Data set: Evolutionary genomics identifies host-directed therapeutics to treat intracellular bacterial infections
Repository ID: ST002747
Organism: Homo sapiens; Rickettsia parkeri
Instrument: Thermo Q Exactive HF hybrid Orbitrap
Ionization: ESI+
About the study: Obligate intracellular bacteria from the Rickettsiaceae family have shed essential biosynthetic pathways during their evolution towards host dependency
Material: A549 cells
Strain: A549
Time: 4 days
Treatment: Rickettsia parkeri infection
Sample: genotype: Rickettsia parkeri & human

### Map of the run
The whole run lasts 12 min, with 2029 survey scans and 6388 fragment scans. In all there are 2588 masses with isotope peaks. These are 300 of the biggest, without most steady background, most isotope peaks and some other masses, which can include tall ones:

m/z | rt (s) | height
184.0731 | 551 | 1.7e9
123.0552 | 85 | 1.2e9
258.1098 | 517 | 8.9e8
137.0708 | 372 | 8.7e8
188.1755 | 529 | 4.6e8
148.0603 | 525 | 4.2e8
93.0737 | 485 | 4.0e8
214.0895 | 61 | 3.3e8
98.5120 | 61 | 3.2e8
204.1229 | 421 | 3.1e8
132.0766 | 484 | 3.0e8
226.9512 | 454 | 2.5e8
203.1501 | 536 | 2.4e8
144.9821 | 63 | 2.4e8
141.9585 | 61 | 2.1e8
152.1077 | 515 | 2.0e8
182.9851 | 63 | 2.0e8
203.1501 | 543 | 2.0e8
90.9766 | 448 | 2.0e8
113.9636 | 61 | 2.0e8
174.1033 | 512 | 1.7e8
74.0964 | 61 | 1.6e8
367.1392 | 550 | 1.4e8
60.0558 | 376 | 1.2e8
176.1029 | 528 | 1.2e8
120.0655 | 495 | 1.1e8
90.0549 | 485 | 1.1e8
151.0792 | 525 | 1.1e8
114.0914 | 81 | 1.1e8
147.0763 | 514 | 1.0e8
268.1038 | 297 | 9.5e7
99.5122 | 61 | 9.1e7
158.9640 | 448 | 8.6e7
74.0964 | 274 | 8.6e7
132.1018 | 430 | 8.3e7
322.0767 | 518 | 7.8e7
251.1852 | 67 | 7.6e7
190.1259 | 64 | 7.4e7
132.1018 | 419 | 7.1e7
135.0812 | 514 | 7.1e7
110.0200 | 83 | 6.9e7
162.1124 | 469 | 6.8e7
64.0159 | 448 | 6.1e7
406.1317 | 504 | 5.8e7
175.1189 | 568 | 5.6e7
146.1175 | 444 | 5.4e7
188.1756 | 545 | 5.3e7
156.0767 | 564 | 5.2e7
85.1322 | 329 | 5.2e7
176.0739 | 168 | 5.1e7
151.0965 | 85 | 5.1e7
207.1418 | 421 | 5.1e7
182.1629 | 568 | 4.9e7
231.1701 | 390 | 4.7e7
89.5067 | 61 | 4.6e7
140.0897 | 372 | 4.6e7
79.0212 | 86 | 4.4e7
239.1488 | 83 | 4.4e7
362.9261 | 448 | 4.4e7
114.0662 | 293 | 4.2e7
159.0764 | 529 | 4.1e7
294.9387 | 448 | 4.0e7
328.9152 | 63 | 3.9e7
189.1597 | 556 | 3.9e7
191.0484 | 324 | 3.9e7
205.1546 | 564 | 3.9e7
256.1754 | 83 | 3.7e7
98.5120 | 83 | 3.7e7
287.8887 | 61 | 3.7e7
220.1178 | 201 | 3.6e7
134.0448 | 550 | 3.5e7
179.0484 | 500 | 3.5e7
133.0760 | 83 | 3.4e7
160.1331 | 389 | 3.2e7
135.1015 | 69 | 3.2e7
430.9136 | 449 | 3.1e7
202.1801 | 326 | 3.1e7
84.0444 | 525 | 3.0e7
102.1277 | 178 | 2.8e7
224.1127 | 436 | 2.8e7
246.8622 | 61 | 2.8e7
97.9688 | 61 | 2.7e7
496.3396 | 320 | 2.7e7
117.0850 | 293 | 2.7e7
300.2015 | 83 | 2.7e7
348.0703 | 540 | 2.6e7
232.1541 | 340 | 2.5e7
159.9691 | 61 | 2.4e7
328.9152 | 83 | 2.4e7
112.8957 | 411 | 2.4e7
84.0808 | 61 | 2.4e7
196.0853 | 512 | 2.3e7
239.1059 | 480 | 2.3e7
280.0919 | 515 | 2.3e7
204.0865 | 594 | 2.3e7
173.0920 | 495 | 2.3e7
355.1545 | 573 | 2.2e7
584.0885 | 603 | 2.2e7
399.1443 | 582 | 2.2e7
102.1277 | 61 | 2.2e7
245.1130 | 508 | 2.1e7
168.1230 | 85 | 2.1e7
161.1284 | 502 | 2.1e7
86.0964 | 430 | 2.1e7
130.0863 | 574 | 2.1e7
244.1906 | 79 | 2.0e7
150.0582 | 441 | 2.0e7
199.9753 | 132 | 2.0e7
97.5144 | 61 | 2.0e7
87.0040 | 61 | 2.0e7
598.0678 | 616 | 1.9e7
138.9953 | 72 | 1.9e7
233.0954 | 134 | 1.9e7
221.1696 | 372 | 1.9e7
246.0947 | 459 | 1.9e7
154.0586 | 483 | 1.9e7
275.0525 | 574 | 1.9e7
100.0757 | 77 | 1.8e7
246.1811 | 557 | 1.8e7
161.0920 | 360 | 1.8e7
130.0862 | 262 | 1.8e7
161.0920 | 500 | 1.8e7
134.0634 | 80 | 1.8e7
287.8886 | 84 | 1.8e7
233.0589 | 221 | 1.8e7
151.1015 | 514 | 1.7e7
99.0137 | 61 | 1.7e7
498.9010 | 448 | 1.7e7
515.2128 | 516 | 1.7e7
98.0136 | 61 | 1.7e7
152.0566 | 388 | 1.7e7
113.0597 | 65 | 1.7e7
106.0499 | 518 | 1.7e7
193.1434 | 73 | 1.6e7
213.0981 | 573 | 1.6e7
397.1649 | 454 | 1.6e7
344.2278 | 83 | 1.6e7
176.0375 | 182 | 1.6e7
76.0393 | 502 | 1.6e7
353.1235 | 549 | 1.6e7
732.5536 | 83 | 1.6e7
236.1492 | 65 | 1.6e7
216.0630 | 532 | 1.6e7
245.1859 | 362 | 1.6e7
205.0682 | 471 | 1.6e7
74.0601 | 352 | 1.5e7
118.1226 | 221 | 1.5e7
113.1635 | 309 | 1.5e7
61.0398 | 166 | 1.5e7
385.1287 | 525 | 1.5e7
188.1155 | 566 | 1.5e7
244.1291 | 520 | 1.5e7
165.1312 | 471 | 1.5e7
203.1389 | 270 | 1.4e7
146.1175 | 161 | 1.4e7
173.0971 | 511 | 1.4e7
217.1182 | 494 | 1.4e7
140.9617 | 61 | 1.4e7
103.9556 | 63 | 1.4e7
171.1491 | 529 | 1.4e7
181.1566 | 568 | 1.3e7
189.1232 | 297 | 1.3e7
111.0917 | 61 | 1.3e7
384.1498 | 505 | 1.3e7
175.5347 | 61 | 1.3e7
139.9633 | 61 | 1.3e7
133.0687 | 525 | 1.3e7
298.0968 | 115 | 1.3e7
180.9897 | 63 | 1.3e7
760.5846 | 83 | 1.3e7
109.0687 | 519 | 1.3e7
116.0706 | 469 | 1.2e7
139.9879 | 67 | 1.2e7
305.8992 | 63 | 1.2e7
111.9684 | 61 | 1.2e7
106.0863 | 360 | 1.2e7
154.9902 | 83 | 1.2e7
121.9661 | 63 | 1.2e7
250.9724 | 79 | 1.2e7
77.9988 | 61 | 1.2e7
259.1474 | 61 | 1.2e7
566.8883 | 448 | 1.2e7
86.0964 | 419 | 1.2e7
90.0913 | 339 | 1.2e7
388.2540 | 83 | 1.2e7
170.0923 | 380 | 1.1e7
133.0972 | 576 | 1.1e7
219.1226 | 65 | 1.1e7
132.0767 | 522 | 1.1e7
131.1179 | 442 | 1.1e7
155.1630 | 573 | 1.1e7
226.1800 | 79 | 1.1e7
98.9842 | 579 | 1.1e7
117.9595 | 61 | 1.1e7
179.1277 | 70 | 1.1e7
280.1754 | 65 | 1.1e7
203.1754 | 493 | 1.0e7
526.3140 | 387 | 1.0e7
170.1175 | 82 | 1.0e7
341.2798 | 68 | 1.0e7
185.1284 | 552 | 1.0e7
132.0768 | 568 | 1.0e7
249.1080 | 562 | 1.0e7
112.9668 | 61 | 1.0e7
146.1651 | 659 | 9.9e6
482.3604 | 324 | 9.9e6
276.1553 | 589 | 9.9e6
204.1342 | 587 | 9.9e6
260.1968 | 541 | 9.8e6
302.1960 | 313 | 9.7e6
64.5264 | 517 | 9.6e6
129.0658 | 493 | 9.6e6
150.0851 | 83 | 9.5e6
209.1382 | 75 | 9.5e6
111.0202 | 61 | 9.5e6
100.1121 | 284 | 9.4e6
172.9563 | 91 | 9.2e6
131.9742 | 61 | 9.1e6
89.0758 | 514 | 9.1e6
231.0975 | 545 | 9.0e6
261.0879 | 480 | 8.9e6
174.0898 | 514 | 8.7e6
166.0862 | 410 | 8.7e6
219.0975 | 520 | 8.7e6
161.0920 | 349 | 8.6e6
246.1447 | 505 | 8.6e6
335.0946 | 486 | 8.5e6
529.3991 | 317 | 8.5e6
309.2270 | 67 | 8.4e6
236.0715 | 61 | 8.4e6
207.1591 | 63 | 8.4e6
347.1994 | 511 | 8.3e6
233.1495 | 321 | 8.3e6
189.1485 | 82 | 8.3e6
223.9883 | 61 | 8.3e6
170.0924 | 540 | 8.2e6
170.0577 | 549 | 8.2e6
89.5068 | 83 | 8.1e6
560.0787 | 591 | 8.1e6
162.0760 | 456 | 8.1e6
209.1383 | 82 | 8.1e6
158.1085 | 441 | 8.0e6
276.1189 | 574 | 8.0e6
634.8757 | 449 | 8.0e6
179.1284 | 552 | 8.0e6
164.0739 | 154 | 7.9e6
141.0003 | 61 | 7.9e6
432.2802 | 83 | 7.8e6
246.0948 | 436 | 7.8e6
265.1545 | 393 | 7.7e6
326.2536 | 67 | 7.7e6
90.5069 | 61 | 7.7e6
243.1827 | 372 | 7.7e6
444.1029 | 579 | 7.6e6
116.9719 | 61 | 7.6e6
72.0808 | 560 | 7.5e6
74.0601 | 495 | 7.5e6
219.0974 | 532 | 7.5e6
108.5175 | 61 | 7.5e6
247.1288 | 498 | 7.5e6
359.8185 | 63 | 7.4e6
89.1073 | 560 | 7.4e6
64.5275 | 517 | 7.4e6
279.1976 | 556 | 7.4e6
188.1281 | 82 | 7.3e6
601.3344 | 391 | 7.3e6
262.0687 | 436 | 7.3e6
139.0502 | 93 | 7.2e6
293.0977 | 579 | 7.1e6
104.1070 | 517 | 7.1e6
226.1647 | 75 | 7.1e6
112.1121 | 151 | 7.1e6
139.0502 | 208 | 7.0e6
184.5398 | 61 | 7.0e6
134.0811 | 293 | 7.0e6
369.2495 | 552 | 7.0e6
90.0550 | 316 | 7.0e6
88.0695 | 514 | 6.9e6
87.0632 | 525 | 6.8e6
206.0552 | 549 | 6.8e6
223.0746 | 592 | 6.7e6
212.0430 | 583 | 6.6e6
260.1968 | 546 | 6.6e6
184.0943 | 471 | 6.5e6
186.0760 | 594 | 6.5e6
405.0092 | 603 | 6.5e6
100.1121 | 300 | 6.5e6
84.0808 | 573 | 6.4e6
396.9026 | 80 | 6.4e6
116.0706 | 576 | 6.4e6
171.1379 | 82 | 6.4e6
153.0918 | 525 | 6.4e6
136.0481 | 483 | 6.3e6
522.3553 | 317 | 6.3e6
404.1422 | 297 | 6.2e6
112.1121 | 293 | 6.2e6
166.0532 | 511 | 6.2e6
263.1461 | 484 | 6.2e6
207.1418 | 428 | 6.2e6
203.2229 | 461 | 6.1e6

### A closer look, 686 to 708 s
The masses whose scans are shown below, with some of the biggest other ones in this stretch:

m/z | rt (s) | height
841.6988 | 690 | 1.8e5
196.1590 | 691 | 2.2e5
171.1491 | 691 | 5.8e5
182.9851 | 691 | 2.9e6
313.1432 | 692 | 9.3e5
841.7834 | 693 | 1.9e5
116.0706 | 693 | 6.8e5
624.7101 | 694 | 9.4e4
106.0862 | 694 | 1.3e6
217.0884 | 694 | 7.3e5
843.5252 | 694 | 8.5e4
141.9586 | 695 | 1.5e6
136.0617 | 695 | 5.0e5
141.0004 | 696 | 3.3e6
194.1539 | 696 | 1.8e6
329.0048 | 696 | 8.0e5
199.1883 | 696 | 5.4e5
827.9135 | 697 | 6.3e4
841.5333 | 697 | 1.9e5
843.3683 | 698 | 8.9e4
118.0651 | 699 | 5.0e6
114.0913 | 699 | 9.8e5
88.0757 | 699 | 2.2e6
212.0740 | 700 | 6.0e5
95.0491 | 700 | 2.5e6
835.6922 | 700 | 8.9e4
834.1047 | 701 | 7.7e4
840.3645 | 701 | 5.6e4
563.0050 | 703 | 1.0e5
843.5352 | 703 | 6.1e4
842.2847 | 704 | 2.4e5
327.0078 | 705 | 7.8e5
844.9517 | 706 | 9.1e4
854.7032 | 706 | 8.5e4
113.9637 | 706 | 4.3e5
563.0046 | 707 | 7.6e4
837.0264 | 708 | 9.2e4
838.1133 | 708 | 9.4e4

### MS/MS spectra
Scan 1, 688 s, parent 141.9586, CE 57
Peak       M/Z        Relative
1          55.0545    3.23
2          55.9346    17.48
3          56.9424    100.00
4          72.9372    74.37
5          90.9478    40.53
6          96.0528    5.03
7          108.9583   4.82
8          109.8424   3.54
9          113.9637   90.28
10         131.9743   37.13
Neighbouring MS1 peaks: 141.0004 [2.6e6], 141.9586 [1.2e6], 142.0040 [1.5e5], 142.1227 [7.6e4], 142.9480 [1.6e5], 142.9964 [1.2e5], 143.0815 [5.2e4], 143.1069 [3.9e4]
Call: Likely inorganic or metal-containing ion. Confidence 0.80.

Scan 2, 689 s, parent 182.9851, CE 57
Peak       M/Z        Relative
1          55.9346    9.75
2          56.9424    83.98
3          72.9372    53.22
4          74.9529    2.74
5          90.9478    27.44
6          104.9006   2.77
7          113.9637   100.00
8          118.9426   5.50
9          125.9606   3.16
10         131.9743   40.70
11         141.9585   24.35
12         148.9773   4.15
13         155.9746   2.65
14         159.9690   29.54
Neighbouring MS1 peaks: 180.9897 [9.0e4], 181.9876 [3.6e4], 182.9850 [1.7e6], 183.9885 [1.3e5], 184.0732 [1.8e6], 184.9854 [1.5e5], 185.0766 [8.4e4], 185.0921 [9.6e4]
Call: Likely inorganic or metal-containing ion. Confidence 0.80.

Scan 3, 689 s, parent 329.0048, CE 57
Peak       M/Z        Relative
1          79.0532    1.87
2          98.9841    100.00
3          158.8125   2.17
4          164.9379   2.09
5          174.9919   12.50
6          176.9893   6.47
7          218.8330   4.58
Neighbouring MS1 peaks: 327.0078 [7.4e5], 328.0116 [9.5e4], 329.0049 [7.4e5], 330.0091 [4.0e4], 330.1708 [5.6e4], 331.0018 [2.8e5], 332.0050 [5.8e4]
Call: Ion formula probably C9H19Cl3O4P+. The selected precursor is its M+2 isotope peak. Confidence 0.78.

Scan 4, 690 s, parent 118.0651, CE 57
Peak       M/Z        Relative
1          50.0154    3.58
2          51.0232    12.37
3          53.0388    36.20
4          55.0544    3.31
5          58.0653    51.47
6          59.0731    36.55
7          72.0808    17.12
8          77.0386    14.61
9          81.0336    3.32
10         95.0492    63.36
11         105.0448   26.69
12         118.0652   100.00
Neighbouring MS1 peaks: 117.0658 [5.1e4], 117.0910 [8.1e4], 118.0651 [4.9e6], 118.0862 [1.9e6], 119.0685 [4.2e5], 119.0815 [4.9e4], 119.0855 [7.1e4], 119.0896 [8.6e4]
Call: The ion is C8H8N+.

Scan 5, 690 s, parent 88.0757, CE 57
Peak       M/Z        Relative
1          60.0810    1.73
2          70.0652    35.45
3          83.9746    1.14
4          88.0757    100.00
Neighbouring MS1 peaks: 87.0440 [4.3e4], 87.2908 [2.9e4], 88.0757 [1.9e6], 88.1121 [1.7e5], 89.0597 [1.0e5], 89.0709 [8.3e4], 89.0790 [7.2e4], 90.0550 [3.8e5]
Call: C4H10NO+; most likely C4H9NO as [M+H]+. No structure assigned. Confidence 0.78.
Assigned peaks: 60.0810: C3H10N+ loss of CO; 70.0652: C4H8N+ loss of H2O; 88.0757: C4H10NO+ (precursor)
Candidates for C4H9NO [M+H]+, with the chance of each: 2-(1-Aziridinyl)ethanol, OCCN1CC1, p=0.14; none of these, p=0.86

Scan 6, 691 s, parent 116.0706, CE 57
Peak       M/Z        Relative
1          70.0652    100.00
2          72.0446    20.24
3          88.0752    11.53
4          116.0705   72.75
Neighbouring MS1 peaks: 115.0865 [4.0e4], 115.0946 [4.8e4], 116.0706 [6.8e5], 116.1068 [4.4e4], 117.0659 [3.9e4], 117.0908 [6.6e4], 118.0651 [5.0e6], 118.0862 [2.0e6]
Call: C5H10NO2+; most likely C5H9NO2 as [M+H]+. No structure assigned. Confidence 0.74.
Assigned peaks: 70.0652: C4H8N+ loss of CH2O2; 72.0446: C3H6NO+ loss of C2H4O; 88.0752: C4H10NO+ loss of CO; 116.0705: C5H10NO2+ (precursor)

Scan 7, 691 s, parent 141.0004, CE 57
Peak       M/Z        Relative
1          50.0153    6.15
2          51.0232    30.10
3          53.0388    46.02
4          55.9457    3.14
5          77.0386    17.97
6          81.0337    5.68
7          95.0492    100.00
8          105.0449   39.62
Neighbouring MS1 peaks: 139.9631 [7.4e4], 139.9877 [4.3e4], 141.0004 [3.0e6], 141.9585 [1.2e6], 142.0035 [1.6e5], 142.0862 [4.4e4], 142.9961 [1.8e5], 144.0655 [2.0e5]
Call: The ion is C6H5O2S+. May be an in-source fragment. Some main peaks are unassigned, so the spectrum may be mixed.

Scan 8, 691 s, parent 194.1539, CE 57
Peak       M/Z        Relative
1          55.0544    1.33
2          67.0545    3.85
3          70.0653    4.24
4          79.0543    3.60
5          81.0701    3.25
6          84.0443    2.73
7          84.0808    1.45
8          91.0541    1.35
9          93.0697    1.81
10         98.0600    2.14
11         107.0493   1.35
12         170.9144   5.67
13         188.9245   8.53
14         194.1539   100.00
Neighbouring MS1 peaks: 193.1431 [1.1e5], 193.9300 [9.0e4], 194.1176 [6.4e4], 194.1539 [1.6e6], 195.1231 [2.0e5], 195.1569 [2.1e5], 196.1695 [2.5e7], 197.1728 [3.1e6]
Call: The ion is C12H20NO+. Confidence 0.99.
Assigned peaks: 55.0544: C4H7+; 67.0545: C5H7+; 70.0653: C4H8N+; 79.0543: C6H7+; 81.0701: C6H9+; 84.0443: C4H6NO+; 84.0808: C5H10N+; 91.0541: C7H7+; 93.0697: C7H9+; 98.0600: C5H8NO+ loss of C7H12; 107.0493: C7H7O+ loss of C5H13N; 194.1539: C12H20NO+ (precursor)

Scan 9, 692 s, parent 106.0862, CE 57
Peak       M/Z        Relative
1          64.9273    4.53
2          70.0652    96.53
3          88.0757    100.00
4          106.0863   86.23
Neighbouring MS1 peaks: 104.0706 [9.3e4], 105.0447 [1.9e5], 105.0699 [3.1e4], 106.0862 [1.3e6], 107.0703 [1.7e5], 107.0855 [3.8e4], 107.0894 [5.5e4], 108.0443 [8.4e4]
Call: Likely Diethanolamine, OCCNCCO (C4H11NO2, [M+H]+). Confidence 0.87. Likely class: Organonitrogen compounds.
Assigned peaks: 70.0652: C4H8N+ loss of 2 H2O; 88.0757: C4H10NO+ loss of H2O; 106.0863: C4H12NO2+ (precursor)
Candidates for C4H11NO2 [M+H]+, with the chance of each: Diethanolamine, OCCNCCO, p=0.87; none of these, p=0.13

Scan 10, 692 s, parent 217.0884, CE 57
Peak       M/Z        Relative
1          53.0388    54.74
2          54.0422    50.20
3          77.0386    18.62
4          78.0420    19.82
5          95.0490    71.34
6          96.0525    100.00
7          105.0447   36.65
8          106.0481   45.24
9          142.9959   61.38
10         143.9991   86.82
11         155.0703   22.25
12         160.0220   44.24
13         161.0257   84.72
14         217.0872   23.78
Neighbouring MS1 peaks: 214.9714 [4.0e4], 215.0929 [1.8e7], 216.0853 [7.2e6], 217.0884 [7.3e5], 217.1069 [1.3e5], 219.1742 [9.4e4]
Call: Likely magnesium adduct ion: MgC4H16N3O4Na+. Confidence 0.55.

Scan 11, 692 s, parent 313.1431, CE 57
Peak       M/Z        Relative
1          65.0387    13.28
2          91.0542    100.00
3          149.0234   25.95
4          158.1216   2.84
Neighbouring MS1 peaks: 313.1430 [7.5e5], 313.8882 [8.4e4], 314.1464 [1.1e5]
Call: Likely Benzyl butyl phthalate, CCCCOC(=O)c1ccccc1C(=O)OCc1ccccc1 or a close isomer (C19H20O4, [M+H]+). Confidence 0.85.
Assigned peaks: 65.0387: C5H5+; 91.0542: C7H7+; 149.0234: C8H5O3+

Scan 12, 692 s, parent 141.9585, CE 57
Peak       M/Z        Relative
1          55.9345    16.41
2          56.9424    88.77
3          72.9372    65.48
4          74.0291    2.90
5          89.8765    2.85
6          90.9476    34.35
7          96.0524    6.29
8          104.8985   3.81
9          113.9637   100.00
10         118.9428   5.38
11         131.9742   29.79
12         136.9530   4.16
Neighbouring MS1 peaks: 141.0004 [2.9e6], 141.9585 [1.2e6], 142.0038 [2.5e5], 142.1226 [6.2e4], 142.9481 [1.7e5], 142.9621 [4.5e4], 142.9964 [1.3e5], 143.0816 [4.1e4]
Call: Likely inorganic or metal-containing ion. Confidence 0.80.

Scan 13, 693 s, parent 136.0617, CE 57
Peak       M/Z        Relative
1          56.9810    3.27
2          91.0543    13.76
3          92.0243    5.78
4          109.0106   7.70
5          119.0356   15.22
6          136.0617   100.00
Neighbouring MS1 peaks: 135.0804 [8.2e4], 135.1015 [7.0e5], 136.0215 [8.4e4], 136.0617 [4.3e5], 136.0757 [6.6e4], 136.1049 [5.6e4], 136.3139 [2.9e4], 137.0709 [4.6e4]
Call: The ion is C5H6N5+.

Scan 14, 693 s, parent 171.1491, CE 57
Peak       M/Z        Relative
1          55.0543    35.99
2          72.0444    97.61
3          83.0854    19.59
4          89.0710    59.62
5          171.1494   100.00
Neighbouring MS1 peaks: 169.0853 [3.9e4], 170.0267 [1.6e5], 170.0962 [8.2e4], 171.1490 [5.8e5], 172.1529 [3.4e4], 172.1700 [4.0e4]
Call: C9H19N2O+; most likely C9H18N2O as [M+H]+. No structure assigned. Confidence 0.90.
Assigned peaks: 55.0543: C4H7+; 72.0444: C3H6NO+ loss of C6H13N; 83.0854: C6H11+ loss of C3H8N2O; 89.0710: C3H9N2O+ loss of C6H10; 171.1494: C9H19N2O+ (precursor)
Candidates for C9H18N2O [M+H]+, with the chance of each: 3-Cyclohexyl-1,1-dimethylurea, CN(C)C(=O)NC1CCCCC1, p=0.28; none of these, p=0.72

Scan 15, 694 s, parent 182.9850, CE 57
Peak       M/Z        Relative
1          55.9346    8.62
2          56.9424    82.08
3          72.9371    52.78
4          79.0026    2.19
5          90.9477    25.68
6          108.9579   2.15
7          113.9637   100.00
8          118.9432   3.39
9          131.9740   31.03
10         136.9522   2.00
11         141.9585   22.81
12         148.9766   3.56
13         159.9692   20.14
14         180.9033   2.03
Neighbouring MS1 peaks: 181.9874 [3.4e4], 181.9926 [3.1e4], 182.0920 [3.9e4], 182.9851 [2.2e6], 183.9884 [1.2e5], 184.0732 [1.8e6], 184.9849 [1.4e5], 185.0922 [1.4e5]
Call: Likely inorganic or metal-containing ion. Confidence 0.80.

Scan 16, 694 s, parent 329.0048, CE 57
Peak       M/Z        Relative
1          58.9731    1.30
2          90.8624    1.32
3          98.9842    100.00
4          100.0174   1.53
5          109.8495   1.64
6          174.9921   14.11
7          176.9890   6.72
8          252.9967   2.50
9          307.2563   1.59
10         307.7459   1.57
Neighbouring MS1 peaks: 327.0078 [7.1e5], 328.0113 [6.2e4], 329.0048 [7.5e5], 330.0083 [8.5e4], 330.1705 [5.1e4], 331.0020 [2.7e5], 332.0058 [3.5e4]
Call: Ion formula probably C9H19Cl3O4P+. The selected precursor is its M+2 isotope peak. Confidence 0.78.

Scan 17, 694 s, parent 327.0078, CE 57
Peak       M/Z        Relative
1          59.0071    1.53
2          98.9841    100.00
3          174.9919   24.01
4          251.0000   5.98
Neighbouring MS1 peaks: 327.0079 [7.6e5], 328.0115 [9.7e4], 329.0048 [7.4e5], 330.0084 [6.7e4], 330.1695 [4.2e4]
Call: Ion formula probably C9H19Cl3O4P+. Confidence 0.80.
Candidates for C9H18Cl3O4P [M+H]+, with the chance of each: Tris(2-chloropropyl) phosphate, CC(Cl)COP(=O)(OCC(C)Cl)OCC(C)Cl, p=0.39; Tris(1-chloro-2-propyl)phosphate, CC(CCl)OP(=O)(OC(C)CCl)OC(C)CCl, p=0.17; bis(1-chloropropan-2-yl) 2-chloropropyl phosphate, CC(Cl)COP(=O)(OC(C)CCl)OC(C)CCl, p=0.06; 1-chloropropan-2-yl bis(2-chloropropyl) phosphate, CC(Cl)COP(=O)(OCC(C)Cl)OC(C)CCl, p=0.04; Tris(3-chloropropyl) phosphate, O=P(OCCCCl)(OCCCCl)OCCCCl, p=0.04; none of these, p=0.30

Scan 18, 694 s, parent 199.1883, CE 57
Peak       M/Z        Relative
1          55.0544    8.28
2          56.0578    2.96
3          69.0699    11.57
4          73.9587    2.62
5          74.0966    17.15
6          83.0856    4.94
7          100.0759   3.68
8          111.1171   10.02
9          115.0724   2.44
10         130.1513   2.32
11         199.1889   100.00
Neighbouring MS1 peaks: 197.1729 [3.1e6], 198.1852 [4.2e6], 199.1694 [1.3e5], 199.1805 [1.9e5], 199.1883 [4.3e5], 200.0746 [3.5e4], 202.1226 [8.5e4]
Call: [M+H]+ of C12H23NO; best candidate, uncertain: Azacyclotridecan-2-one, O=C1CCCCCCCCCCCN1. The selected precursor is its M+1 isotope peak. Confidence 0.65.

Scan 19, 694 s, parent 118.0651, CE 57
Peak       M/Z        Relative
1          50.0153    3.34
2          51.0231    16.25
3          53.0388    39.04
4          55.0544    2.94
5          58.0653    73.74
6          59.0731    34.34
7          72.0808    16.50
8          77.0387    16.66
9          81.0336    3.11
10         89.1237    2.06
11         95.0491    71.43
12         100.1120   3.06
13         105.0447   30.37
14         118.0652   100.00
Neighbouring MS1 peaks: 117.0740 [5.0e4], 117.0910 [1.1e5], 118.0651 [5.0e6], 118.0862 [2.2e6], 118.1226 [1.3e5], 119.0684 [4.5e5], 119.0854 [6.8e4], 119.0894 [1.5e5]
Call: The ion is C8H8N+.

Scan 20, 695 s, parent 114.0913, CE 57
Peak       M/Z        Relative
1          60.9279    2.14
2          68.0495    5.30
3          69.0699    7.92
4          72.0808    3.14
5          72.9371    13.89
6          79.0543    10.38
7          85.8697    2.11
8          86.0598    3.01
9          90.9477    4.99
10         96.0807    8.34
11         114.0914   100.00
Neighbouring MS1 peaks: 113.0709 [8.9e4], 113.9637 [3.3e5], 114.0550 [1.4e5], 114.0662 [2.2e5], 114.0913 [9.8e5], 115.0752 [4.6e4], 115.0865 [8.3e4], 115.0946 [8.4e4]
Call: [M+H]+ of C6H11NO; best candidate, uncertain: Caprolactam, OC1=NCCCCC1. Confidence 0.66.
Assigned peaks: 68.0495: C4H6N+ loss of C2H6O; 69.0699: C5H9+ loss of CH3NO; 72.0808: C4H10N+ loss of C2H2O; 79.0543: C6H7+ loss of H2O + NH3; 86.0598: C4H8NO+ loss of C2H4; 96.0807: C6H10N+ loss of H2O; 114.0914: C6H12NO+ (precursor)
Candidates, with the chance of each: Caprolactam, OC1=NCCCCC1 as [M+H]+, p=0.66; Aminocaproic acid, NCCCCCC(=O)O as [M+H-H2O]+, p=0.04; none of these, p=0.30

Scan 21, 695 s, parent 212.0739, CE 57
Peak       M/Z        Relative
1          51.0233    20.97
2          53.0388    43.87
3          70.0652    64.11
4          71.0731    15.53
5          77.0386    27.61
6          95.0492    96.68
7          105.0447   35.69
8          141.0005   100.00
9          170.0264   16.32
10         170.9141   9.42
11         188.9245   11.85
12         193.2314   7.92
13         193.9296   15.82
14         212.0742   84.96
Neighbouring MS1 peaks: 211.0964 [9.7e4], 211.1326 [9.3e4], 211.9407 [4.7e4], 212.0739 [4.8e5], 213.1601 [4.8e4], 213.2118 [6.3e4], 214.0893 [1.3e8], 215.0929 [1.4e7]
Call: Likely 1-(benzenesulfonyl)pyrrolidine, O=S(=O)(c1ccccc1)N1CCCC1 (C10H13NO2S, [M+H]+). Confidence 0.77. Likely class: Benzene and substituted derivatives.
Assigned peaks: 51.0233: C4H3+; 53.0388: C4H5+; 70.0652: C4H8N+ pyrrolinium (proline/pyrrolidine immonium); 77.0386: C6H5+ phenyl; 95.0492: C6H7O+; 141.0005: C6H5O2S+ (piece *S(=O)(=O)c1ccccc1); 170.0264: C7H8NO2S+ loss of C3H6; 212.0742: C10H14NO2S+ (precursor)
Candidates for C10H13NO2S [M+H]+, with the chance of each: 1-(benzenesulfonyl)pyrrolidine, O=S(=O)(c1ccccc1)N1CCCC1, p=0.77; none of these, p=0.23

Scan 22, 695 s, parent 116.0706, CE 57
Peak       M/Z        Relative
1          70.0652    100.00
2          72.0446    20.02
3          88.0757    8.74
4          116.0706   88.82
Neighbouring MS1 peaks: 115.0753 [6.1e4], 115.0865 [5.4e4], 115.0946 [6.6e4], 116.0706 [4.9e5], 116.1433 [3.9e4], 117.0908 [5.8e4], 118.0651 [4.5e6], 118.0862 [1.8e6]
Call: C5H10NO2+; most likely C5H9NO2 as [M+H]+. No structure assigned. Confidence 0.74.
Assigned peaks: 70.0652: C4H8N+ loss of CH2O2; 72.0446: C3H6NO+ loss of C2H4O; 88.0757: C4H10NO+ loss of CO; 116.0706: C5H10NO2+ (precursor)

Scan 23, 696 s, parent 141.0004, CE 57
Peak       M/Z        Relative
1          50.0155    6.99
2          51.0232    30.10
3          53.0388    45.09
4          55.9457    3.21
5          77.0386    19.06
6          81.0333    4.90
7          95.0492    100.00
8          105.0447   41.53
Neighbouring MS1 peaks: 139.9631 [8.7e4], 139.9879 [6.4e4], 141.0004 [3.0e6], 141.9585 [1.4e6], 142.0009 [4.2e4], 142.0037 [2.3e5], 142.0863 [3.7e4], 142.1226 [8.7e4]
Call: The ion is C6H5O2S+. May be an in-source fragment. Some main peaks are unassigned, so the spectrum may be mixed.

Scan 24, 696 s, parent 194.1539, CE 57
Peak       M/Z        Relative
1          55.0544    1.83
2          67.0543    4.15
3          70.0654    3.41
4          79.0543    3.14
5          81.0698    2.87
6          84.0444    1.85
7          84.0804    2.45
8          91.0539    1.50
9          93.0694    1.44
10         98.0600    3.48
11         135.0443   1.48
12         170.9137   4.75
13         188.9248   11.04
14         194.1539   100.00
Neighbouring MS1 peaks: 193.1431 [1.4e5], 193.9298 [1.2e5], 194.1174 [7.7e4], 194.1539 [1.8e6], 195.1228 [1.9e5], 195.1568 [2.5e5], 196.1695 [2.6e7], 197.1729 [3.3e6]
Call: The ion is C12H20NO+. Confidence 0.99.
Assigned peaks: 55.0544: C4H7+; 67.0543: C5H7+; 70.0654: C4H8N+; 79.0543: C6H7+; 81.0698: C6H9+; 84.0444: C4H6NO+; 84.0804: C5H10N+; 91.0539: C7H7+; 93.0694: C7H9+; 98.0600: C5H8NO+ loss of C7H12; 194.1539: C12H20NO+ (precursor)

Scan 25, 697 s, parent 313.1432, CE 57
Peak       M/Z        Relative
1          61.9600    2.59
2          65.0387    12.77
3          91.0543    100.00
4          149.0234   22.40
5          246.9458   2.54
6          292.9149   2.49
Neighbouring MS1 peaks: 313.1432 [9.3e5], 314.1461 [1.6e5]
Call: Likely Benzyl butyl phthalate, CCCCOC(=O)c1ccccc1C(=O)OCc1ccccc1 or a close isomer (C19H20O4, [M+H]+). Confidence 0.84. Likely class: Benzene and substituted derivatives.
Assigned peaks: 65.0387: C5H5+; 91.0543: C7H7+; 149.0234: C8H5O3+

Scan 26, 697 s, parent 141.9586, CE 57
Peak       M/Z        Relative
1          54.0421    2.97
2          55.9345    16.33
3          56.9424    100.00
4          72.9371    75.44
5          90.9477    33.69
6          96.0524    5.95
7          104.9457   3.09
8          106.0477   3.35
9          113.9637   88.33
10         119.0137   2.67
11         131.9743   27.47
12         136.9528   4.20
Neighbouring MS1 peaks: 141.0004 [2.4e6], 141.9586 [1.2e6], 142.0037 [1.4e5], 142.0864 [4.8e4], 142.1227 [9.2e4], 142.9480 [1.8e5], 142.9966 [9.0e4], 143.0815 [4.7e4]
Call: Likely inorganic or metal-containing ion. Confidence 0.80.

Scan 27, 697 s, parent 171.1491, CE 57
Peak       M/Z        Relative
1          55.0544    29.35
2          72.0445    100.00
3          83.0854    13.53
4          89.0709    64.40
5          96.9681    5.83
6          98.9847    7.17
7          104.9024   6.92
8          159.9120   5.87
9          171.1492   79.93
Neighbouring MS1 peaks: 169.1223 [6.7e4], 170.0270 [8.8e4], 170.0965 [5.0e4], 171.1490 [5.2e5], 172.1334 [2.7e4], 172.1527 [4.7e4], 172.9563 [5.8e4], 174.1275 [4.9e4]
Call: C9H19N2O+; most likely C9H18N2O as [M+H]+. No structure assigned. Confidence 0.88.
Assigned peaks: 55.0544: C4H7+; 72.0445: C3H6NO+ loss of C6H13N; 83.0854: C6H11+ loss of C3H8N2O; 89.0709: C3H9N2O+ loss of C6H10; 171.1492: C9H19N2O+ (precursor)
Candidates for C9H18N2O [M+H]+, with the chance of each: 3-Cyclohexyl-1,1-dimethylurea, CN(C)C(=O)NC1CCCCC1, p=0.27; none of these, p=0.73

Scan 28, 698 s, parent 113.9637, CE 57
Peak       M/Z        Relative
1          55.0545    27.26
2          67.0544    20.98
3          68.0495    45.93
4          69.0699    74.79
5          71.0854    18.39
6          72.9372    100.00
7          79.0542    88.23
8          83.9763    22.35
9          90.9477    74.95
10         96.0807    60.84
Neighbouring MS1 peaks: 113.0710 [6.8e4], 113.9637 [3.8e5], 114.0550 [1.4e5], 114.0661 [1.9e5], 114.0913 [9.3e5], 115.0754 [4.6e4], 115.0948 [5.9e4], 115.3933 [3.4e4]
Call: Likely iron adduct ion: FeC2H4NO+. Confidence 0.97. The spectrum may be mixed.

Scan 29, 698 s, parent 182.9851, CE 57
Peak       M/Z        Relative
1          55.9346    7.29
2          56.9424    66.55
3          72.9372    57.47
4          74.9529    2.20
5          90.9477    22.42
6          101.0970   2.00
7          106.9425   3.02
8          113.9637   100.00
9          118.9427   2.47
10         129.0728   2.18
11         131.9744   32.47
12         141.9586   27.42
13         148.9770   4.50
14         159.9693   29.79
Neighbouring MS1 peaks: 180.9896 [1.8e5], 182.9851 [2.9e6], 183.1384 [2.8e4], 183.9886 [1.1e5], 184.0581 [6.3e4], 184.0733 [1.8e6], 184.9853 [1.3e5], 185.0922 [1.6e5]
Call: Likely inorganic or metal-containing ion. Confidence 0.80.

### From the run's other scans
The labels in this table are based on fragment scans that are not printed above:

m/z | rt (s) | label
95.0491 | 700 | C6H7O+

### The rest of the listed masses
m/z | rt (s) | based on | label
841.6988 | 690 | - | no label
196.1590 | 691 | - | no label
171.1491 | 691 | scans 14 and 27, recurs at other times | probably C9H18N2O [M+H]+ (perhaps background, or a peak's tail)
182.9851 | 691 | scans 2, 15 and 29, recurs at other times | probably an inorganic or metal-containing ion (perhaps background, or a peak's tail)
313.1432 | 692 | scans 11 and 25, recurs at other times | likely Benzyl butyl phthalate or an isomer, C19H20O4 [M+H]+, usually a lab contaminant (perhaps background, or a peak's tail)
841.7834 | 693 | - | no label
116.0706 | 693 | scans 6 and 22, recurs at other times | probably C5H9NO2 [M+H]+ (perhaps background, or a peak's tail)
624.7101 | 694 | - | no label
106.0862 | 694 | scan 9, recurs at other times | likely Diethanolamine, C4H11NO2 [M+H]+, usually a lab contaminant (perhaps background, or a peak's tail)
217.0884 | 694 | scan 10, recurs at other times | probably a magnesium adduct ion (perhaps background, or a peak's tail)
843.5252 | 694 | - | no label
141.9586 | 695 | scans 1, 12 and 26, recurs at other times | probably an inorganic or metal-containing ion (perhaps background, or a peak's tail)
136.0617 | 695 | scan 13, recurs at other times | probably C5H6N5+ (perhaps background, or a peak's tail)
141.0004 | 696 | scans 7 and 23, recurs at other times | probably C6H5O2S+ (the spectrum may be mixed) (perhaps background, or a peak's tail)
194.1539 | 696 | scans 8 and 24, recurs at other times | C12H20NO+ (perhaps background, or a peak's tail)
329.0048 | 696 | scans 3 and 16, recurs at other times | perhaps an isotope peak of C9H19Cl3O4P+ (perhaps background, or a peak's tail)
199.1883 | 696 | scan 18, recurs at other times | perhaps an isotope peak of C12H24NO+ (perhaps background, or a peak's tail)
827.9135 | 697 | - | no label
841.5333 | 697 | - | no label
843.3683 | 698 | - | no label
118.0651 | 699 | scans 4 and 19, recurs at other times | probably C8H8N+ (perhaps background, or a peak's tail)
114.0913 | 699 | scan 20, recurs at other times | tentatively Caprolactam, C6H11NO [M+H]+, usually a lab contaminant (perhaps background, or a peak's tail)
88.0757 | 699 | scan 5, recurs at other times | probably C4H9NO [M+H]+ (perhaps background, or a peak's tail)
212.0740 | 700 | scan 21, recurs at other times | likely 1-(benzenesulfonyl)pyrrolidine, C10H13NO2S [M+H]+ (perhaps background, or a peak's tail)
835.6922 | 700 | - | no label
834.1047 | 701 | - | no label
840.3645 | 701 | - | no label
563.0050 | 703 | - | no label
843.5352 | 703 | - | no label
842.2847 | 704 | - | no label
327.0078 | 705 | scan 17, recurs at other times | tentatively C9H19Cl3O4P+ (perhaps background, or a peak's tail)
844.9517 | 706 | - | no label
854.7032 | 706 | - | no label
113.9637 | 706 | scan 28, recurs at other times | probably an iron adduct ion (perhaps background, or a peak's tail)
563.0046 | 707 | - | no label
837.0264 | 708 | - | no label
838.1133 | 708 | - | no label